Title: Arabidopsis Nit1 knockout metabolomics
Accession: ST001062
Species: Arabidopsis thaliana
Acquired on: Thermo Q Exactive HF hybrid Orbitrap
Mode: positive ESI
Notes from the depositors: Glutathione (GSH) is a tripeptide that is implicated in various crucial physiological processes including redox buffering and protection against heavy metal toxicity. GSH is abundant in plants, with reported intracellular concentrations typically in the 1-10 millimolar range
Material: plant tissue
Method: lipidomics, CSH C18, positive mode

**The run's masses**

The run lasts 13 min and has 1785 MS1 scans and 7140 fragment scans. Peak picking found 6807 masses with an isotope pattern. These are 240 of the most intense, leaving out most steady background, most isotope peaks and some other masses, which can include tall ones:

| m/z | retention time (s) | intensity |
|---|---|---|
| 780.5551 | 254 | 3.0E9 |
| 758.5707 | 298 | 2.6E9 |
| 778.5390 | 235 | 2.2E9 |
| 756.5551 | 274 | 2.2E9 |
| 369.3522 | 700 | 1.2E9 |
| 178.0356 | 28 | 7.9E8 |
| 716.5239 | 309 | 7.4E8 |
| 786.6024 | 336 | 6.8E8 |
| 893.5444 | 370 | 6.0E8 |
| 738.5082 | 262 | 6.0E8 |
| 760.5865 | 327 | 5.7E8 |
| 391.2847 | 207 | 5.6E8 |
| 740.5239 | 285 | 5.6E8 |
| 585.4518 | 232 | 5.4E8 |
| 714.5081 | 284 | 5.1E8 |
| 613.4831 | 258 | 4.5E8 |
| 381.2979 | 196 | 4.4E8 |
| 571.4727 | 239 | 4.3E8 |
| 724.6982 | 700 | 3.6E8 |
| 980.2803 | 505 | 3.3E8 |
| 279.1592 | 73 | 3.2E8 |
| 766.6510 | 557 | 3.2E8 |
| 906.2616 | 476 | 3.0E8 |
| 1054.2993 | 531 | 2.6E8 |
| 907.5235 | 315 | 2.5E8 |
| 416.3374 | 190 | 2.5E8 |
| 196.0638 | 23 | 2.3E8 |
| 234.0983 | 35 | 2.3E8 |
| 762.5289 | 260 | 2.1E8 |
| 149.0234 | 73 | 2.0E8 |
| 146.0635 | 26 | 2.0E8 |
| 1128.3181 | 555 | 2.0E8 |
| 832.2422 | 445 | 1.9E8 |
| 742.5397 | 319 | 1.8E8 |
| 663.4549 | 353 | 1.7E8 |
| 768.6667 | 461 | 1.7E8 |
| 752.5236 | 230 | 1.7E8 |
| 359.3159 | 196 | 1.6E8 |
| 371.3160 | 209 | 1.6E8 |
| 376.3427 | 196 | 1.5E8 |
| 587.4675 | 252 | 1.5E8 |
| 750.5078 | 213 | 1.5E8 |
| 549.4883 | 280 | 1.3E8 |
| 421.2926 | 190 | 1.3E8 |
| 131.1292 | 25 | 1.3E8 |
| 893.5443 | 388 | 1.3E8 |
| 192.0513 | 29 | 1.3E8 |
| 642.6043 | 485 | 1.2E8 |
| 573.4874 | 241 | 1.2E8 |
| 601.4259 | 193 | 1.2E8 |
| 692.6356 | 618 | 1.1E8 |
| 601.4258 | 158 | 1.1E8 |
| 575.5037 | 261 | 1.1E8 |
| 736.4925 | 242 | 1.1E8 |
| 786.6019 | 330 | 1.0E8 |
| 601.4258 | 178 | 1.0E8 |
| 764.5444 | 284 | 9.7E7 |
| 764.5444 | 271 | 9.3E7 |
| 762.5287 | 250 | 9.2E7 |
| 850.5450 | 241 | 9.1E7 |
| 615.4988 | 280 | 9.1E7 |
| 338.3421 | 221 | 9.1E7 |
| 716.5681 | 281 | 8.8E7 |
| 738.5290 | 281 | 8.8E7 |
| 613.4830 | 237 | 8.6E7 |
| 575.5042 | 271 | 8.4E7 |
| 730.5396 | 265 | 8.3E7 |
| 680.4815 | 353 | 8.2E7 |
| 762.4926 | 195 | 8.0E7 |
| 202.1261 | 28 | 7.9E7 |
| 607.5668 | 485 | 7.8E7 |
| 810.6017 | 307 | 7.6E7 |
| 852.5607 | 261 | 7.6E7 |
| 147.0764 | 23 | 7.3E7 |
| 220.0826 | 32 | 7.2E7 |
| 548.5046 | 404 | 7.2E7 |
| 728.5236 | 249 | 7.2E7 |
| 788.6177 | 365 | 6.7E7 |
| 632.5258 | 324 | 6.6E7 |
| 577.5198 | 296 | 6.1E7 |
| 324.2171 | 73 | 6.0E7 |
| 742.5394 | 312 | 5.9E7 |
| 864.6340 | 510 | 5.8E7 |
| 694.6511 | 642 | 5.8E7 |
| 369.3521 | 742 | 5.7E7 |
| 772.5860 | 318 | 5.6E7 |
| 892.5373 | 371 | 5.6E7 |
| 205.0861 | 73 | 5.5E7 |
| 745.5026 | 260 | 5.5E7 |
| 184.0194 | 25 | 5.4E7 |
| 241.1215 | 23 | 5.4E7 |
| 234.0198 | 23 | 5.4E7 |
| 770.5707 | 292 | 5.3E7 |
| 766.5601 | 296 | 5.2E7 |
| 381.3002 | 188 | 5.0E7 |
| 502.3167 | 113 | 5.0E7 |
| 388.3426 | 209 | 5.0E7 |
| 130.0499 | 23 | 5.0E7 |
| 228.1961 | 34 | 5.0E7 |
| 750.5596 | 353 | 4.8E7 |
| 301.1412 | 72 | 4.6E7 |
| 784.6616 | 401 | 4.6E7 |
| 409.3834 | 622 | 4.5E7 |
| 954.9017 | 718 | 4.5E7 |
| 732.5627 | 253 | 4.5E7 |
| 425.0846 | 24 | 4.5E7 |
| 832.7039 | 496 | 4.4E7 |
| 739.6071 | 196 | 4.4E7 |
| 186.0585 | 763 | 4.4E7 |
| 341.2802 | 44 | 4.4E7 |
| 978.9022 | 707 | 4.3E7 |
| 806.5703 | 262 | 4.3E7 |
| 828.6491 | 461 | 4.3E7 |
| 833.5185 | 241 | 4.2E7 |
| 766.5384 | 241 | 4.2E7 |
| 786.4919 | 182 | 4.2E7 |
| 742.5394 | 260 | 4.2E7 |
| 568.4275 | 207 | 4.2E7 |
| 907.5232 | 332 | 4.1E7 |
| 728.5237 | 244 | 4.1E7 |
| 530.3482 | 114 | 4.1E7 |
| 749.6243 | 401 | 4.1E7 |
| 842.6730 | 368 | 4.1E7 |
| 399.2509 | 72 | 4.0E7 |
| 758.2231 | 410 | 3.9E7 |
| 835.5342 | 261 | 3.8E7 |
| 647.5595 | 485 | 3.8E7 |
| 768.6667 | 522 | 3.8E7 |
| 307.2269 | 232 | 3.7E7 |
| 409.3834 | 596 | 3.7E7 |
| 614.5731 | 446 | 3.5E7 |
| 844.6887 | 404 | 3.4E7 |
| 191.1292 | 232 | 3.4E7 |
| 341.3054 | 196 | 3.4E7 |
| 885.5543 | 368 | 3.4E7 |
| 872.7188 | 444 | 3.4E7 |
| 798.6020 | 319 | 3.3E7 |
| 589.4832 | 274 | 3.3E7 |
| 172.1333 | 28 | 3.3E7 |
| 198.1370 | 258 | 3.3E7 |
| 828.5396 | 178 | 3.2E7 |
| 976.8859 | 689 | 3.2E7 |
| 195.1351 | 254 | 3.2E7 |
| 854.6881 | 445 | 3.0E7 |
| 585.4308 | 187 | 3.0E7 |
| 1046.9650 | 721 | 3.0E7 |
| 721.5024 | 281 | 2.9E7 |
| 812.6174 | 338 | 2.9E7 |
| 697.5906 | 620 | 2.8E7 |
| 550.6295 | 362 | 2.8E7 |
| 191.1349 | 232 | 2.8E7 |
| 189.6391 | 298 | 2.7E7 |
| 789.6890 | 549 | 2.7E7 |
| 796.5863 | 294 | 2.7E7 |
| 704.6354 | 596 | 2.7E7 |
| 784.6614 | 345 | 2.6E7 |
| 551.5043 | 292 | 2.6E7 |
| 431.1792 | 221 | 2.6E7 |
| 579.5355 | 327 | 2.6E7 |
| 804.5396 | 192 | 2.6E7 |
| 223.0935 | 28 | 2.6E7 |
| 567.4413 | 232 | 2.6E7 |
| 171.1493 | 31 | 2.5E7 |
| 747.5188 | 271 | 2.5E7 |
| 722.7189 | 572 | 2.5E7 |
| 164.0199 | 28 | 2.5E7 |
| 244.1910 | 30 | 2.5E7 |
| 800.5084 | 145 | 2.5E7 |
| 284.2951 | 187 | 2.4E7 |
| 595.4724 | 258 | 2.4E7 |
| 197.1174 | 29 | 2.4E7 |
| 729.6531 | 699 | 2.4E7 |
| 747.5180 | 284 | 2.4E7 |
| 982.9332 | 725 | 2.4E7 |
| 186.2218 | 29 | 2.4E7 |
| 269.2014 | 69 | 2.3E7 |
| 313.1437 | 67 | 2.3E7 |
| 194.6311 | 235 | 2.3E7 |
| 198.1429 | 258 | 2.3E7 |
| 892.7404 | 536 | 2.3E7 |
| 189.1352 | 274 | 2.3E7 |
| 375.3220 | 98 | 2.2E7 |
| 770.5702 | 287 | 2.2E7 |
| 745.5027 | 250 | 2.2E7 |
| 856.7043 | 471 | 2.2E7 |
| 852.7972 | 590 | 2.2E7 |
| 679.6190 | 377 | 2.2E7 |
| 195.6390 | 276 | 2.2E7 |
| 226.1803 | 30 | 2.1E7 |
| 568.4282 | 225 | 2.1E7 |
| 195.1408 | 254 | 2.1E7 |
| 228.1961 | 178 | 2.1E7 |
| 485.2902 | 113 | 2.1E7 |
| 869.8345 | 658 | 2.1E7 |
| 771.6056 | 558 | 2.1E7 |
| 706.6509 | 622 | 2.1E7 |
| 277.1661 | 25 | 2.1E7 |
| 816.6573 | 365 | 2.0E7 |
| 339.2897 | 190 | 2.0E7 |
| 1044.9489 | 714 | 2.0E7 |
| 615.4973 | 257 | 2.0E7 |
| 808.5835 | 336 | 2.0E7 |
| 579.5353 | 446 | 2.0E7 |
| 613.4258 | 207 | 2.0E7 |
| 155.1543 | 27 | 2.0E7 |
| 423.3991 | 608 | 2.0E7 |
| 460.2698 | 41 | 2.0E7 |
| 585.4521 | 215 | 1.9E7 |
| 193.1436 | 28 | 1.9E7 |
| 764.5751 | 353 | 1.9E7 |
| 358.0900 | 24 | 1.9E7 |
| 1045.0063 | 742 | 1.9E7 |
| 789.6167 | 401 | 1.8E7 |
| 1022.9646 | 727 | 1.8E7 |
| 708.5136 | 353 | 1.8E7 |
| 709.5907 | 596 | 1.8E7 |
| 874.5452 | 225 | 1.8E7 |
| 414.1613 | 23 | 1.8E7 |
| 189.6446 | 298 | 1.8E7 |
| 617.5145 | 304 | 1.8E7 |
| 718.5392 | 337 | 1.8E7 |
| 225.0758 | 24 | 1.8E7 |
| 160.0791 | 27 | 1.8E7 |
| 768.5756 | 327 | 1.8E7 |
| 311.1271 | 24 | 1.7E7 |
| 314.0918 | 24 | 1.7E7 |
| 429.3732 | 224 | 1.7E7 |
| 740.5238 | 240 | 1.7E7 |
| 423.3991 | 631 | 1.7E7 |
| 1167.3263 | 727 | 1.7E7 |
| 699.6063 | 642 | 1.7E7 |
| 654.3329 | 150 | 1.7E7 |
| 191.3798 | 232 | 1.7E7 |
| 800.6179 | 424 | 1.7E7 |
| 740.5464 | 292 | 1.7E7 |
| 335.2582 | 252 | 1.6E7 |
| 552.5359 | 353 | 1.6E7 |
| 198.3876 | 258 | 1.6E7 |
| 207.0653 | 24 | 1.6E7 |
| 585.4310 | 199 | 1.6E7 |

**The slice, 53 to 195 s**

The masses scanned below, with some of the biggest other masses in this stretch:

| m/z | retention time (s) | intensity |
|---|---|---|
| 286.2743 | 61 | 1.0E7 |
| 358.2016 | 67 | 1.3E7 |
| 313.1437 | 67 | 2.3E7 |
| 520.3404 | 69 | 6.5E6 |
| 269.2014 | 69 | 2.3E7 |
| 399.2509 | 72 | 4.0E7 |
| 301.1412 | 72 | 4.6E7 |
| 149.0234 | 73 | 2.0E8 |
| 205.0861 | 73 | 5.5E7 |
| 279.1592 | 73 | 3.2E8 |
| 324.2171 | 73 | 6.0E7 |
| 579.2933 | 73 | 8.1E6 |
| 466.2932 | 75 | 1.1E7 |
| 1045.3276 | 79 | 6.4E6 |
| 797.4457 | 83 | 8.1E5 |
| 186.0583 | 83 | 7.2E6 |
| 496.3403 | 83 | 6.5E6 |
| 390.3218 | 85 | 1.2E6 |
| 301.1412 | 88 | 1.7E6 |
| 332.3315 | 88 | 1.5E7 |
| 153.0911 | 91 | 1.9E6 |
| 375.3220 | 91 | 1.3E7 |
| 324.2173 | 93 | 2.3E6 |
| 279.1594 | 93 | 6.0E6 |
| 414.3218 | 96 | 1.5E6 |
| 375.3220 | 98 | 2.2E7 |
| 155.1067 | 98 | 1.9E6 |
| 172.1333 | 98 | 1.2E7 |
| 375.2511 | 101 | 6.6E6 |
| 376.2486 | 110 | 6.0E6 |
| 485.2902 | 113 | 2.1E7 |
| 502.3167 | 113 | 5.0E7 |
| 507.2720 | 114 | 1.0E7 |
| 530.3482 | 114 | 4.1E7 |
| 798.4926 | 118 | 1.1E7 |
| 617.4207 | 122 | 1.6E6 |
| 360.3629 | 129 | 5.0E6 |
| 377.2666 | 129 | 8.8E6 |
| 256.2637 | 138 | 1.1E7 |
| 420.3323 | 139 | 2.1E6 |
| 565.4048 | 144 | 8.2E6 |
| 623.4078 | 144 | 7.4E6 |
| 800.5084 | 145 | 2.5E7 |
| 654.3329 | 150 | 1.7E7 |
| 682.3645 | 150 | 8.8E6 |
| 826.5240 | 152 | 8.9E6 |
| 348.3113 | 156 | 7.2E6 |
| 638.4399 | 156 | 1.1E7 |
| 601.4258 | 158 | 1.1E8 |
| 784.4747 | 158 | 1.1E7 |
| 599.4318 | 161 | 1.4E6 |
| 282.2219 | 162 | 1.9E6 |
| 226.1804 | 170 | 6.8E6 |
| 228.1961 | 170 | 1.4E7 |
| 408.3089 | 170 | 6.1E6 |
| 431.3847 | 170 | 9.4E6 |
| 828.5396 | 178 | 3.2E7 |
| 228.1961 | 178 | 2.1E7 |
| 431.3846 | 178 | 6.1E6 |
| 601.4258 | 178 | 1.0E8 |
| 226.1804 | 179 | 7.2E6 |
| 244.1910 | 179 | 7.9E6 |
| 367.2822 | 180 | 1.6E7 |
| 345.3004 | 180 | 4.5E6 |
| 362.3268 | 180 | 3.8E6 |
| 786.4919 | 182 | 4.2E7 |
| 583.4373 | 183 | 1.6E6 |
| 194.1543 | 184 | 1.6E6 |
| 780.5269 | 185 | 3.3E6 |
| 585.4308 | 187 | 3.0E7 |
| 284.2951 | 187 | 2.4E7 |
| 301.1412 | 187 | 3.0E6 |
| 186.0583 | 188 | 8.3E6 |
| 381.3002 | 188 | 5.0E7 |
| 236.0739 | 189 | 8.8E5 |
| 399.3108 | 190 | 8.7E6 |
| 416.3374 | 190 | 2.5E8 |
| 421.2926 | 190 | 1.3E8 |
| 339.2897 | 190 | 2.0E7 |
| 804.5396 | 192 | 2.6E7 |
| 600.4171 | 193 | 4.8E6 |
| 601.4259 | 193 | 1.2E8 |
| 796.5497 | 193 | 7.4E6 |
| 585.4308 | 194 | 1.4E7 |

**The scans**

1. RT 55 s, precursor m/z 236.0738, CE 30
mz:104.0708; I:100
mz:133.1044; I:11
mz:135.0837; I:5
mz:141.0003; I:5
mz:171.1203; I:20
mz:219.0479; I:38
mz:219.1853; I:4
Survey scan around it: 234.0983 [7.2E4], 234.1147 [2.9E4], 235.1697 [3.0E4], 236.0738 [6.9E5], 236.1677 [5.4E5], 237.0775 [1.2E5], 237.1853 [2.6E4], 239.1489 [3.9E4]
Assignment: Neutral losses: NH3 to 219.0479. Best ion formula, uncertain: C12H14NO2S+. Another ion of the same compound would help confirm this.

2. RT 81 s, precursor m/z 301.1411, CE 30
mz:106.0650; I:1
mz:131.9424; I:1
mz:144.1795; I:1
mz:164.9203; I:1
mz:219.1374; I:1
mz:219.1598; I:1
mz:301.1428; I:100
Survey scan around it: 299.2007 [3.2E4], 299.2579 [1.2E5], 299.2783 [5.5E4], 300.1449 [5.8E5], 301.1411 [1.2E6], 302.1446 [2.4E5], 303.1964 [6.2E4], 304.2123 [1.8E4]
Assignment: Composition C16H22NaO4+; not identified further. Another ion of the same compound would help confirm this.

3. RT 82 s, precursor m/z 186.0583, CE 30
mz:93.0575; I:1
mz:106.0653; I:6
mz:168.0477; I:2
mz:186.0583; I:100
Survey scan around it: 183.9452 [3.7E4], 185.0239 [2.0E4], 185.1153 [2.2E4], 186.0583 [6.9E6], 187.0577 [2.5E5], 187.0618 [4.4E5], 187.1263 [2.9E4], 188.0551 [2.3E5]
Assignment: Neutral losses: H2O to 168.0477. Best ion formula, uncertain: C8H12NO2S+. The call may need more than this one scan.

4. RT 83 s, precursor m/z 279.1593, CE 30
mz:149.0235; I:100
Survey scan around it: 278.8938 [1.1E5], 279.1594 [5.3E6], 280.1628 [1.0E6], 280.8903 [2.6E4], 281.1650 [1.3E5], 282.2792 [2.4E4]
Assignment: [M+H]+ of C16H22O4; a weak lead is Dibutyl phthalate, CCCCOC(=O)c1ccccc1C(=O)OCCCC or something close to it. Likely class: Benzene and substituted derivatives.
Structure candidates for C16H22O4 [M+H]+, most likely first: Dibutyl phthalate, CCCCOC(=O)c1ccccc1C(=O)OCCCC 41%; Diisobutyl phthalate, CC(C)COC(=O)c1ccccc1C(=O)OCC(C)C 5%; Octyl hydrogen phthalate, CCCCCCCCOC(=O)c1ccccc1C(=O)O 5%; none of these 49%

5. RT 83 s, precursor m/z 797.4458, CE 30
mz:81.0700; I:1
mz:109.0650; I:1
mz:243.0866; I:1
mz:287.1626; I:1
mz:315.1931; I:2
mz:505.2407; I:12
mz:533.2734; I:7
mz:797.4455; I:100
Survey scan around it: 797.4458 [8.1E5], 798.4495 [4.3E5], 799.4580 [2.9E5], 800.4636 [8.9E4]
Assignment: Peaks explained: 533.2734 C27H42NaO9+, 505.2407 C25H38NaO9+, 315.1931 C18H28NaO3+, 287.1626 C16H24NaO3+. C43H66NaO12+; most likely C43H66O12 as [M+Na]+. No structure assigned.
Structure candidates for C43H66O12 [M+Na]+, most likely first: arabidopside A, CCC=CCC1C(=O)C=CC1CCCCCCCC(=O)OCC(COC1OC(CO)C(O)C(O)C1O)OC(=O)CCCCCC1C=CC(=O)C1CC=CCC 43%; CCC=CCC1C(=O)C=CC1CCCCCCCC(=O)OC(COC(=O)CCCCCC1C=CC(=O)C1CC=CCC)COC1OC(CO)C(O)C(O)C1O (in silico) 6%; none of these 51%

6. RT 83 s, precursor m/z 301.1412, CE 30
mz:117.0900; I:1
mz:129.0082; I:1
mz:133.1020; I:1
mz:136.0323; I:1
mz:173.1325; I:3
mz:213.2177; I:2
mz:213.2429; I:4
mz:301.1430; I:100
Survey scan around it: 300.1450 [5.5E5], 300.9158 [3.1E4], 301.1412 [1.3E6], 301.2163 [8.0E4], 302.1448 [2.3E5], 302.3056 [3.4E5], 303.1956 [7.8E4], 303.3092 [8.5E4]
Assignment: Composition C16H22NaO4+; not identified further. Another ion of the same compound would help confirm this.

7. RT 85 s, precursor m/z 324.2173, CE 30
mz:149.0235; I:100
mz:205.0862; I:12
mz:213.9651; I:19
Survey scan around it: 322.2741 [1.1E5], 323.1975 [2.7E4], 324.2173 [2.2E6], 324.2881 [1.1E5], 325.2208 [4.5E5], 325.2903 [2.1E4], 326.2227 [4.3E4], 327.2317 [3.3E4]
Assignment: Best ion formula, uncertain: C18H30NO4+. Likely class: Benzene and substituted derivatives.

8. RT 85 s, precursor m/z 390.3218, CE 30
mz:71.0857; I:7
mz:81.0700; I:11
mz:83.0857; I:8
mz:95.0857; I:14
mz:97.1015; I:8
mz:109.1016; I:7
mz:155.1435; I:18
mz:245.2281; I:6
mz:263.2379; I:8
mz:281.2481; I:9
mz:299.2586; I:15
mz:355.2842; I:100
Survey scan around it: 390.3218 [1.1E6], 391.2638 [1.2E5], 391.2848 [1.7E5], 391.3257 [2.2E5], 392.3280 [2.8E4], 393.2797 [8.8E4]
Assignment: Neutral losses: H2O + NH3 to 355.2842, C3H9NO2 to 299.2586. Likely the lipid MG 18:1;O (C21H40O5, [M+NH4]+).

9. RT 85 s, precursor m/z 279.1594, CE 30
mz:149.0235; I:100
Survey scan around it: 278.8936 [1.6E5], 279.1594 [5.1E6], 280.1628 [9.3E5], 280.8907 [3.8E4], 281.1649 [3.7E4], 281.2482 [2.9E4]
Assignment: [M+H]+ of C16H22O4; a weak lead is Dibutyl phthalate, CCCCOC(=O)c1ccccc1C(=O)OCCCC or something close to it. Likely class: Benzene and substituted derivatives.
Structure candidates for C16H22O4 [M+H]+, most likely first: Dibutyl phthalate, CCCCOC(=O)c1ccccc1C(=O)OCCCC 47%; Diisobutyl phthalate, CC(C)COC(=O)c1ccccc1C(=O)OCC(C)C 6%; Octyl hydrogen phthalate, CCCCCCCCOC(=O)c1ccccc1C(=O)O 4%; Butyl isobutyl phthalate, CCCCOC(=O)c1ccccc1C(=O)OCC(C)C 3%; none of these 40%

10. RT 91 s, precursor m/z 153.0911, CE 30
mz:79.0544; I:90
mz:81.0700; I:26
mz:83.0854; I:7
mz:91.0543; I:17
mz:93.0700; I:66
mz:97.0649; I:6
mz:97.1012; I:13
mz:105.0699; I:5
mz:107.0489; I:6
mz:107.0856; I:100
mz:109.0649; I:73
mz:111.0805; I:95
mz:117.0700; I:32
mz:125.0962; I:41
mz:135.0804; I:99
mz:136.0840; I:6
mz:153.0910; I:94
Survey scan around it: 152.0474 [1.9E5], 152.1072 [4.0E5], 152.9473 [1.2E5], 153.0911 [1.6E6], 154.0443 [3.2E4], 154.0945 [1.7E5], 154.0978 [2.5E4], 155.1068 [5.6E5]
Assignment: Assigned product ions: 135.0804 C9H11O+, 107.0856 C8H11+. Composition C9H13O2+; not identified further.

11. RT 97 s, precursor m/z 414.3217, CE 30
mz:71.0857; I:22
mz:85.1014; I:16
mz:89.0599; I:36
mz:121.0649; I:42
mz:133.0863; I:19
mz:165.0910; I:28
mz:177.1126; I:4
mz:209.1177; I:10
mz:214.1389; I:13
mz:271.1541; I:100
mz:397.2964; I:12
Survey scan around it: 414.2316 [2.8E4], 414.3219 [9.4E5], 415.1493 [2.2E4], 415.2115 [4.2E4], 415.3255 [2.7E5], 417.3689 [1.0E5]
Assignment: Peaks explained: 271.1541 C14H23O5+, 165.0910 C10H13O2+, 121.0649 C8H9O+, 71.0857 C5H11+. Composition C23H44NO5+; not identified further.

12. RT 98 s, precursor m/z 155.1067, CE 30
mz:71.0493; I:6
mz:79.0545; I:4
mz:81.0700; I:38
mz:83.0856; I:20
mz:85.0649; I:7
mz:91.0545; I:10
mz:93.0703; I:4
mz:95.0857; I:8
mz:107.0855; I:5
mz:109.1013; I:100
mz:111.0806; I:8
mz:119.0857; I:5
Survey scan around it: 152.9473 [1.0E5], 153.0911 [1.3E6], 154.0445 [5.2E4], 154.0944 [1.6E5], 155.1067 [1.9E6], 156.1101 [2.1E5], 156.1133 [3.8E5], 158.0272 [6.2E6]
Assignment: Assigned ions: 109.1013 C8H13+, 83.0856 C6H11+, 81.0700 C6H9+. Composition C9H15O2+; not identified further.

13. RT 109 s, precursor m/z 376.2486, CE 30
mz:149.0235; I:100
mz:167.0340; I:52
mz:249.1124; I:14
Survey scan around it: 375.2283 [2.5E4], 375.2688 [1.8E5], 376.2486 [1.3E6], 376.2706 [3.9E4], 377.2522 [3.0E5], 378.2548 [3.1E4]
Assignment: Fragments: 249.1124 C14H17O4+, 167.0340 C8H7O4+, 149.0235 C8H5O3+. Composition C22H34NO4+; not identified further.

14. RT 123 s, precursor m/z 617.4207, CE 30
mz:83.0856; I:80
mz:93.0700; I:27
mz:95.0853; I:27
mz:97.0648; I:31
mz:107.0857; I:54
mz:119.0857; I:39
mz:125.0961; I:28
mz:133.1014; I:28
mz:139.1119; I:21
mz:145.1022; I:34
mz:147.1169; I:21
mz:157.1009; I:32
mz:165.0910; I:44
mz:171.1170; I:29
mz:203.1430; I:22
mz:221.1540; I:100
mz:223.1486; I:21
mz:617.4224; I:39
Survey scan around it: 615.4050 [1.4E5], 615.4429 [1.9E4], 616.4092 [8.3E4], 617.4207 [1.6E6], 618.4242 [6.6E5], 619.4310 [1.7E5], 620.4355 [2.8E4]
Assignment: C40H57O5+; most likely C40H56O5 as [M+H]+. No structure assigned. Likely class: Prenol lipids.

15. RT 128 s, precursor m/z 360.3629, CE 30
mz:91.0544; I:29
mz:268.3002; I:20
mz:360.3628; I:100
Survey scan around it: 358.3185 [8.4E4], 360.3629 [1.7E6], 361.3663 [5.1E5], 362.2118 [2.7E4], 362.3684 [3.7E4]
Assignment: Cetalkonium, CCCCCCCCCCCCCCCC[N+](C)(C)Cc1ccccc1 or a close isomer (C25H46N, [M]+).

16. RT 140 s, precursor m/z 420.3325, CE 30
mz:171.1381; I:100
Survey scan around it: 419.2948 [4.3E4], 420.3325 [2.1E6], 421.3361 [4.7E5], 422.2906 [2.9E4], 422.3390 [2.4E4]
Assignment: Composition C22H46NO6+; not identified further.

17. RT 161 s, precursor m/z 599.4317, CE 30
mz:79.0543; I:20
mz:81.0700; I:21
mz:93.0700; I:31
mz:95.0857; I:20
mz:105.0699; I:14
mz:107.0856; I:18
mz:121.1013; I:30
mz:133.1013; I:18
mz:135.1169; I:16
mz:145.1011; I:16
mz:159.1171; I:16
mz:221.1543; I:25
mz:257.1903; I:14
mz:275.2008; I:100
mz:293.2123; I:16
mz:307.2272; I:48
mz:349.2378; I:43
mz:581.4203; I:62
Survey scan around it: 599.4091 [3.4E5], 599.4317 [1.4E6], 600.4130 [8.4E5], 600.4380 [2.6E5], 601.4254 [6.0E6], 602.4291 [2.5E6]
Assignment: Best ion formula, uncertain: C37H59O6+.

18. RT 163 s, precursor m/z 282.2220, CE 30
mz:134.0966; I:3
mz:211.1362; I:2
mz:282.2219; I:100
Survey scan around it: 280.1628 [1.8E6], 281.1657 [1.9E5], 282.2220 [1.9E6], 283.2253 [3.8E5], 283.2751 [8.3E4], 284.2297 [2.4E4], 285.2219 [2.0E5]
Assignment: Composition C20H28N+; not identified further.

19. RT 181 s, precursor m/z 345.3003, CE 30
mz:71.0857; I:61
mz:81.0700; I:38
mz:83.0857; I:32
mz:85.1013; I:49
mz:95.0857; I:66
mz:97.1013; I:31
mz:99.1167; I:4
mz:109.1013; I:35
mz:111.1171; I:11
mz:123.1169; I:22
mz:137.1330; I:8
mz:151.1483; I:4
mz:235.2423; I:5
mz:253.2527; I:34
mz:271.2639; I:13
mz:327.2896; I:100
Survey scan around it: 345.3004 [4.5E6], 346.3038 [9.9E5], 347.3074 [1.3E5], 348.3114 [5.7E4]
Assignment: Neutral losses: H2O to 327.2896. Likely the lipid MG 17:0 (C20H40O4, [M+H]+).

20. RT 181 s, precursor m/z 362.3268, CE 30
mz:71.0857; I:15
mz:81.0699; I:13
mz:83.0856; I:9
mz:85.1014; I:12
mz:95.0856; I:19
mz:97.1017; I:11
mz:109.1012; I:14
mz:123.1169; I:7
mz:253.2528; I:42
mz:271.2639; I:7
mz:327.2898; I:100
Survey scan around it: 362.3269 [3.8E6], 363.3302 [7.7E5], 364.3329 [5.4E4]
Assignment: Appears at about the same time as scan 19, and the two masses fit one molecule, C20H40O4, as [M+H]+ there and [M+NH4]+ here. Tentative: MG 17:0 (C20H40O4, [M+NH4]+).

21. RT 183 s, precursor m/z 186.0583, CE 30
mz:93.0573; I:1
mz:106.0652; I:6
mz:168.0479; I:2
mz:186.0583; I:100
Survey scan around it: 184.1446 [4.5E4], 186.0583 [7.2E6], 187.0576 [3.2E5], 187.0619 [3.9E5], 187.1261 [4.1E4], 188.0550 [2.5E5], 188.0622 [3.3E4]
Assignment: Neutral losses: H2O to 168.0479. Best ion formula, uncertain: C8H12NO2S+. The call may need more than this one scan.

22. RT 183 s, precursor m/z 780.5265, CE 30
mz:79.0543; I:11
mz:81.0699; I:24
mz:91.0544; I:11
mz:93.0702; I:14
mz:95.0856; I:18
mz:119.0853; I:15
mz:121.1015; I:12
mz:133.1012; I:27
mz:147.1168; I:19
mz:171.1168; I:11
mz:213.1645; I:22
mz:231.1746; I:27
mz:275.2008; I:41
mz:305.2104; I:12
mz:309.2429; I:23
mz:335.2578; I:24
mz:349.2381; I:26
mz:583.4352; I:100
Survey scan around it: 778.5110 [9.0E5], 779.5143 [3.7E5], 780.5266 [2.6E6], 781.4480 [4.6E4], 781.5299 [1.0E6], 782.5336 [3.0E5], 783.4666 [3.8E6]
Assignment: Assigned product ions: 583.4352 C37H59O5+, 349.2381 C21H33O4+, 275.2008 C18H27O2+, 231.1746 C16H23O+, 133.1012 C10H13+, 81.0699 C6H9+. Best ion formula, uncertain: C43H74NO11+.

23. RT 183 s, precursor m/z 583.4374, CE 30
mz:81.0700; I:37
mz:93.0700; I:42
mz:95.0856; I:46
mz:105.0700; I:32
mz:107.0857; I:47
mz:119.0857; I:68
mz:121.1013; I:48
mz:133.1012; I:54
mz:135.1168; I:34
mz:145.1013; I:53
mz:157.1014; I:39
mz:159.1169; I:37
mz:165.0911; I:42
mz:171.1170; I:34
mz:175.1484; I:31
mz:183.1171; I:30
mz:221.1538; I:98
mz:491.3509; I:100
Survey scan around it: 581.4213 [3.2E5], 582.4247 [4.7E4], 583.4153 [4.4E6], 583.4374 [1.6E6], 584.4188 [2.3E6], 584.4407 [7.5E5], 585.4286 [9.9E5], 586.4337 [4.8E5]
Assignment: Fragments with one fitting formula: 145.1013 C11H13+, 133.1012 C10H13+, 121.1013 C9H13+, 119.0857 C9H11+, 107.0857 C8H11+. Formula: undetermined. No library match. The spectrum may be mixed.

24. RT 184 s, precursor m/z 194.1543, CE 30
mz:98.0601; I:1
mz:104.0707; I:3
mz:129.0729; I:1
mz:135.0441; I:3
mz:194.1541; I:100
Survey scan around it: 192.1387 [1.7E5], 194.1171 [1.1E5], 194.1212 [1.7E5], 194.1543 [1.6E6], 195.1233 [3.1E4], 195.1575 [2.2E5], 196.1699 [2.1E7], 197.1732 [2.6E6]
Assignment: Composition C12H20NO+; not identified further. Possibly formed in the source.

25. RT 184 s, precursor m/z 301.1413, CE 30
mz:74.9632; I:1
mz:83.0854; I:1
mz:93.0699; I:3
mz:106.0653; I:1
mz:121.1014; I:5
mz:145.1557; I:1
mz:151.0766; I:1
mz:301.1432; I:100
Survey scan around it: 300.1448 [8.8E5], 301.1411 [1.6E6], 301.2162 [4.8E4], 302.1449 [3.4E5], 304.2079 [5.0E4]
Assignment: [M+Na]+ of C16H22O4; a weak lead is Dibutyl phthalate, CCCCOC(=O)c1ccccc1C(=O)OCCCC or something close to it. Another ion of the same compound would help confirm this.

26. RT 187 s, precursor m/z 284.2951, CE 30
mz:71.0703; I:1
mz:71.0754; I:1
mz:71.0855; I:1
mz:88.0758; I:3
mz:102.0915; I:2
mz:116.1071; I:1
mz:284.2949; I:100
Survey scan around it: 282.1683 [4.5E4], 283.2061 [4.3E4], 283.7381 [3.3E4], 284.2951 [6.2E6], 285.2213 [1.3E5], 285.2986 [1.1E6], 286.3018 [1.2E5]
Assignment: Fragment formulas: 102.0915 C5H12NO+, 88.0758 C4H10NO+. C18H38NO+; most likely C18H37NO as [M+H]+. No structure assigned.
Structure candidates for C18H37NO [M+H]+, most likely first: N,N-dimethylhexadecanamide, CCCCCCCCCCCCCCCC(=O)N(C)C 10%; none of these 90%

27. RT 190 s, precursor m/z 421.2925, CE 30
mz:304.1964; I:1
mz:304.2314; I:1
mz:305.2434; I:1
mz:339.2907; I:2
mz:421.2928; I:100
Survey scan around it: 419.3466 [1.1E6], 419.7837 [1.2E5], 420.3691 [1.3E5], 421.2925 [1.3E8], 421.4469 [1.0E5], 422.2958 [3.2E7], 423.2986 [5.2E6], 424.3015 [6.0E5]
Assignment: Best ion formula, uncertain: C23H42NaO5+. A better scan would help confirm this.

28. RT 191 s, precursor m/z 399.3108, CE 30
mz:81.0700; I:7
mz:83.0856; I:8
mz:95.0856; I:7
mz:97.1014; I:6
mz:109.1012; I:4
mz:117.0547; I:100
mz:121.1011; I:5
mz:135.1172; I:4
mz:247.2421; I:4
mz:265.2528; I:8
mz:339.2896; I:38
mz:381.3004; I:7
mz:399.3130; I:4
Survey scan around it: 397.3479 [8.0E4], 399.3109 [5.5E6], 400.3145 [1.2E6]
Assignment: Comes out with scan 27, and together they fit one molecule, C23H42O5, as [M+Na]+ there and [M+H]+ here. The ion is then C23H43O5+.

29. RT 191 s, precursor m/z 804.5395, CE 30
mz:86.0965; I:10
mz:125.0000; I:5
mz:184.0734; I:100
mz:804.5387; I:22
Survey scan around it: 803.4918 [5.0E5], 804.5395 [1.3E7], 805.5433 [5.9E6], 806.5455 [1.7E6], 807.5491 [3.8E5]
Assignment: [M+H]+ of C42H78NO11P; a weak lead is CCCCCCCCCCCCCC(=O)OCC(COP(=O)([O-])OCC[N+](C)(C)C)OC(=O)CCCC=CCC1C(O)CC(O)C1C=CC(O)CCCCC or something close to it. Another ion of the same compound would help confirm this.

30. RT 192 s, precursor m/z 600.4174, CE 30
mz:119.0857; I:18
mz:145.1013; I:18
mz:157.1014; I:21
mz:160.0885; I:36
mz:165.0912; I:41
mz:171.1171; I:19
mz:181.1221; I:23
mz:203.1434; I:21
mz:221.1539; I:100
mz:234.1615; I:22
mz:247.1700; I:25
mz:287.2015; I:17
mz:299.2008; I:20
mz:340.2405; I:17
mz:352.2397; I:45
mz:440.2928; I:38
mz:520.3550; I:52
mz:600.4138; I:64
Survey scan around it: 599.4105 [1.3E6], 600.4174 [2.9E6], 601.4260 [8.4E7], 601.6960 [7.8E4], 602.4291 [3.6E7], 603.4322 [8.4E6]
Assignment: Fragments with one fitting formula: 171.1171 C13H15+, 165.0912 C10H13O2+, 157.1014 C12H13+, 145.1013 C11H13+, 119.0857 C9H11+. Formula: undetermined. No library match.

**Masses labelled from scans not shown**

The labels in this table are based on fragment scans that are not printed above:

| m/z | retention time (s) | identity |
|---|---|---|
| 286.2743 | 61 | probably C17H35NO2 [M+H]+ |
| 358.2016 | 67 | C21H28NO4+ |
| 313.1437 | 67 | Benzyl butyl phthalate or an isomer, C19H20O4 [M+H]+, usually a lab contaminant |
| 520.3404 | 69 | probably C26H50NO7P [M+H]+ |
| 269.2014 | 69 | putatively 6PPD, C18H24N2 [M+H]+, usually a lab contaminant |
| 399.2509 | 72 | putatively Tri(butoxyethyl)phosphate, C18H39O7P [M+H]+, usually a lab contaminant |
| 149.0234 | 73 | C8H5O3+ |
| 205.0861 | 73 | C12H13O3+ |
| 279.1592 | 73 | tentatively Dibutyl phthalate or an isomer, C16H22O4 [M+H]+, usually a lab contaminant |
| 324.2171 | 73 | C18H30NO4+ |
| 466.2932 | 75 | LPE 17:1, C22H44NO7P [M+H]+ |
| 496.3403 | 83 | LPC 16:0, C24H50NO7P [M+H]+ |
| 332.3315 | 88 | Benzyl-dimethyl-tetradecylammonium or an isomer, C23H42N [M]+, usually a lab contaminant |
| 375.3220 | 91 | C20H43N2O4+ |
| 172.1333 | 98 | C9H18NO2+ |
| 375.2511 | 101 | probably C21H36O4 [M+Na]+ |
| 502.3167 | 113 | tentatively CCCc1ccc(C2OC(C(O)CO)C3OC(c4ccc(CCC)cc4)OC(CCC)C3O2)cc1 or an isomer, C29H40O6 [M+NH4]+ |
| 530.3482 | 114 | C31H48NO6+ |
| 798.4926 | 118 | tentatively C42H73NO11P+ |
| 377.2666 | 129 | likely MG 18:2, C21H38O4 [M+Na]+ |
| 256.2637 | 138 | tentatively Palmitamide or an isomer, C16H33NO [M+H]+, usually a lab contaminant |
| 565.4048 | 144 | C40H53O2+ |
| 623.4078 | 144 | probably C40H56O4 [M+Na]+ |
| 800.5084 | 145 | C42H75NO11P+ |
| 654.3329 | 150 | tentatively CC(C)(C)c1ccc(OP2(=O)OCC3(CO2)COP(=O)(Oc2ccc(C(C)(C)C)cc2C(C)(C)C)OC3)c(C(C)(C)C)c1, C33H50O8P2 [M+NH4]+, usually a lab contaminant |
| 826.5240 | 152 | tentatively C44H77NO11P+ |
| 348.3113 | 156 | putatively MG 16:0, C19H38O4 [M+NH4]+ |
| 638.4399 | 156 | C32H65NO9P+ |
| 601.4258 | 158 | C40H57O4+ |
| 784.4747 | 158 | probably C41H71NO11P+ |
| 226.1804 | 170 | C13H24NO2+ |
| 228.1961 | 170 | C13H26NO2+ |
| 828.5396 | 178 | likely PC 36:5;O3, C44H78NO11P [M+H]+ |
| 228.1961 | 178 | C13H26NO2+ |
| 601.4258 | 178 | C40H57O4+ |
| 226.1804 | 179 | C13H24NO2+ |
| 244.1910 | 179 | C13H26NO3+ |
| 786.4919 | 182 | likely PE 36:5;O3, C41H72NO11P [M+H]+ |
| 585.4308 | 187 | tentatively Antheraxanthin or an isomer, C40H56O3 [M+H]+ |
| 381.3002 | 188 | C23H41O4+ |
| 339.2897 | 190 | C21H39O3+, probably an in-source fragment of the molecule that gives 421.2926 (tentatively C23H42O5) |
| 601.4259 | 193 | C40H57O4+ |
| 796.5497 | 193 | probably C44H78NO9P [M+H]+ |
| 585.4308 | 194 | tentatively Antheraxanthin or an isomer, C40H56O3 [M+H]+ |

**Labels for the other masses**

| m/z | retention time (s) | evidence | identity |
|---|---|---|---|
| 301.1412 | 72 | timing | probably [M+Na]+ of the molecule that gives 279.1592 (tentatively Dibutyl phthalate or an isomer), usually a lab contaminant |
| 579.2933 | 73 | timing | probably [2M+Na]+ of the molecule that gives 279.1592 (tentatively Dibutyl phthalate or an isomer), usually a lab contaminant |
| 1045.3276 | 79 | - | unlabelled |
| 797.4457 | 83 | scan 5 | probably C43H66O12 [M+Na]+ |
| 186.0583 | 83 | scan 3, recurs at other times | tentatively C8H12NO2S+ (perhaps background, or a peak's tail) |
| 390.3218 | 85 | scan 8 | likely MG 18:1;O, C21H40O5 [M+NH4]+ |
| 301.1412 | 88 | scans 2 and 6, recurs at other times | probably C16H22NaO4+ (perhaps background, or a peak's tail) |
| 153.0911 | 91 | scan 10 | C9H13O2+ |
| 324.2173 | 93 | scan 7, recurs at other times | tentatively C18H30NO4+ (perhaps background, or a peak's tail) |
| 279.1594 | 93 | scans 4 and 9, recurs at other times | tentatively Dibutyl phthalate or an isomer, C16H22O4 [M+H]+, usually a lab contaminant (perhaps background, or a peak's tail) |
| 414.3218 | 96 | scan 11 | C23H44NO5+ |
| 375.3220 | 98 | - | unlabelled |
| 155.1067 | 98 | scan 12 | C9H15O2+ |
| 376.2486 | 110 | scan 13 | C22H34NO4+ |
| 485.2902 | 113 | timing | probably [M+H]+ of the molecule that gives 502.3167 (C29H40O6) |
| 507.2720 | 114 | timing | probably [M+Na]+ of the molecule that gives 502.3167 (C29H40O6) |
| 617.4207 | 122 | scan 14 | probably C40H56O5 [M+H]+ |
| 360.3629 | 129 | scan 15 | Cetalkonium or an isomer, C25H46N [M]+, usually a lab contaminant |
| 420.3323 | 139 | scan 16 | C22H46NO6+ |
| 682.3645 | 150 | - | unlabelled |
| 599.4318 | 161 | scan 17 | tentatively C37H59O6+ |
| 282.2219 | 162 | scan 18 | C20H28N+ |
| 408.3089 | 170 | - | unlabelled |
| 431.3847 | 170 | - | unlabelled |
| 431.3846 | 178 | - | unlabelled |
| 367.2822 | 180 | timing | probably [M+Na]+ of the molecule that gives 345.3004 (likely MG 17:0) |
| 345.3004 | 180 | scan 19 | likely MG 17:0, C20H40O4 [M+H]+ |
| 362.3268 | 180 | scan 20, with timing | probably [M+NH4]+ of the molecule that gives 345.3004 (likely MG 17:0) |
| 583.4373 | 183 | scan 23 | unlabelled |
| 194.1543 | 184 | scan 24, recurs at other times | probably C12H20NO+ (perhaps background, or a peak's tail) |
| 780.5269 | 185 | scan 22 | tentatively C43H74NO11+ |
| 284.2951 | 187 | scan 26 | probably C18H37NO [M+H]+ |
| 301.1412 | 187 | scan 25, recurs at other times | tentatively Dibutyl phthalate or an isomer, C16H22O4 [M+Na]+, usually a lab contaminant (perhaps background, or a peak's tail) |
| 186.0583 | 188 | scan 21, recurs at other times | tentatively C8H12NO2S+ (perhaps background, or a peak's tail) |
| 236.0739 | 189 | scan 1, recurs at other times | tentatively C12H14NO2S+ (perhaps background, or a peak's tail) |
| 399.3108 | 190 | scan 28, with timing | probably [M+H]+ of the molecule that gives 421.2926 (tentatively C23H42O5) |
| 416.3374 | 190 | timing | probably [M+NH4]+ of the molecule that gives 421.2926 (tentatively C23H42O5) |
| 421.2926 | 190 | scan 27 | tentatively C23H42NaO5+, which with 399.3108, 416.3374 and 339.2897 fits [M+Na]+ of C23H42O5 |
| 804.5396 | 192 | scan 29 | tentatively CCCCCCCCCCCCCC(=O)OCC(COP(=O)([O-])OCC[N+](C)(C)C)OC(=O)CCCC=CCC1C(O)CC(O)C1C=CC(O)CCCCC or an isomer, C42H78NO11P [M+H]+ |
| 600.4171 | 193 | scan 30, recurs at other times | unlabelled (perhaps background, or a peak's tail) |

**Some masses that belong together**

- At 73 s, 3 masses probably come from one molecule, tentatively Dibutyl phthalate or an isomer (C16H22O4), usually a lab contaminant: 279.1592 [M+H]+, 301.1412 [M+Na]+ and 579.2933 [2M+Na]+.
- At 113 s, 3 masses probably come from one molecule, tentatively CCCc1ccc(C2OC(C(O)CO)C3OC(c4ccc(CCC)cc4)OC(CCC)C3O2)cc1 or an isomer (C29H40O6): 502.3167 [M+NH4]+, 485.2902 [M+H]+ and 507.2720 [M+Na]+.
- At 180 s, 3 masses probably come from one molecule, likely MG 17:0 (C20H40O4): 345.3004 [M+H]+, 367.2822 [M+Na]+ and 362.3268 [M+NH4]+.
- At 190 s, 4 masses probably come from one molecule, C23H42O5: 421.2926 [M+Na]+, 399.3108 [M+H]+, 416.3374 [M+NH4]+ and 339.2897 fragment.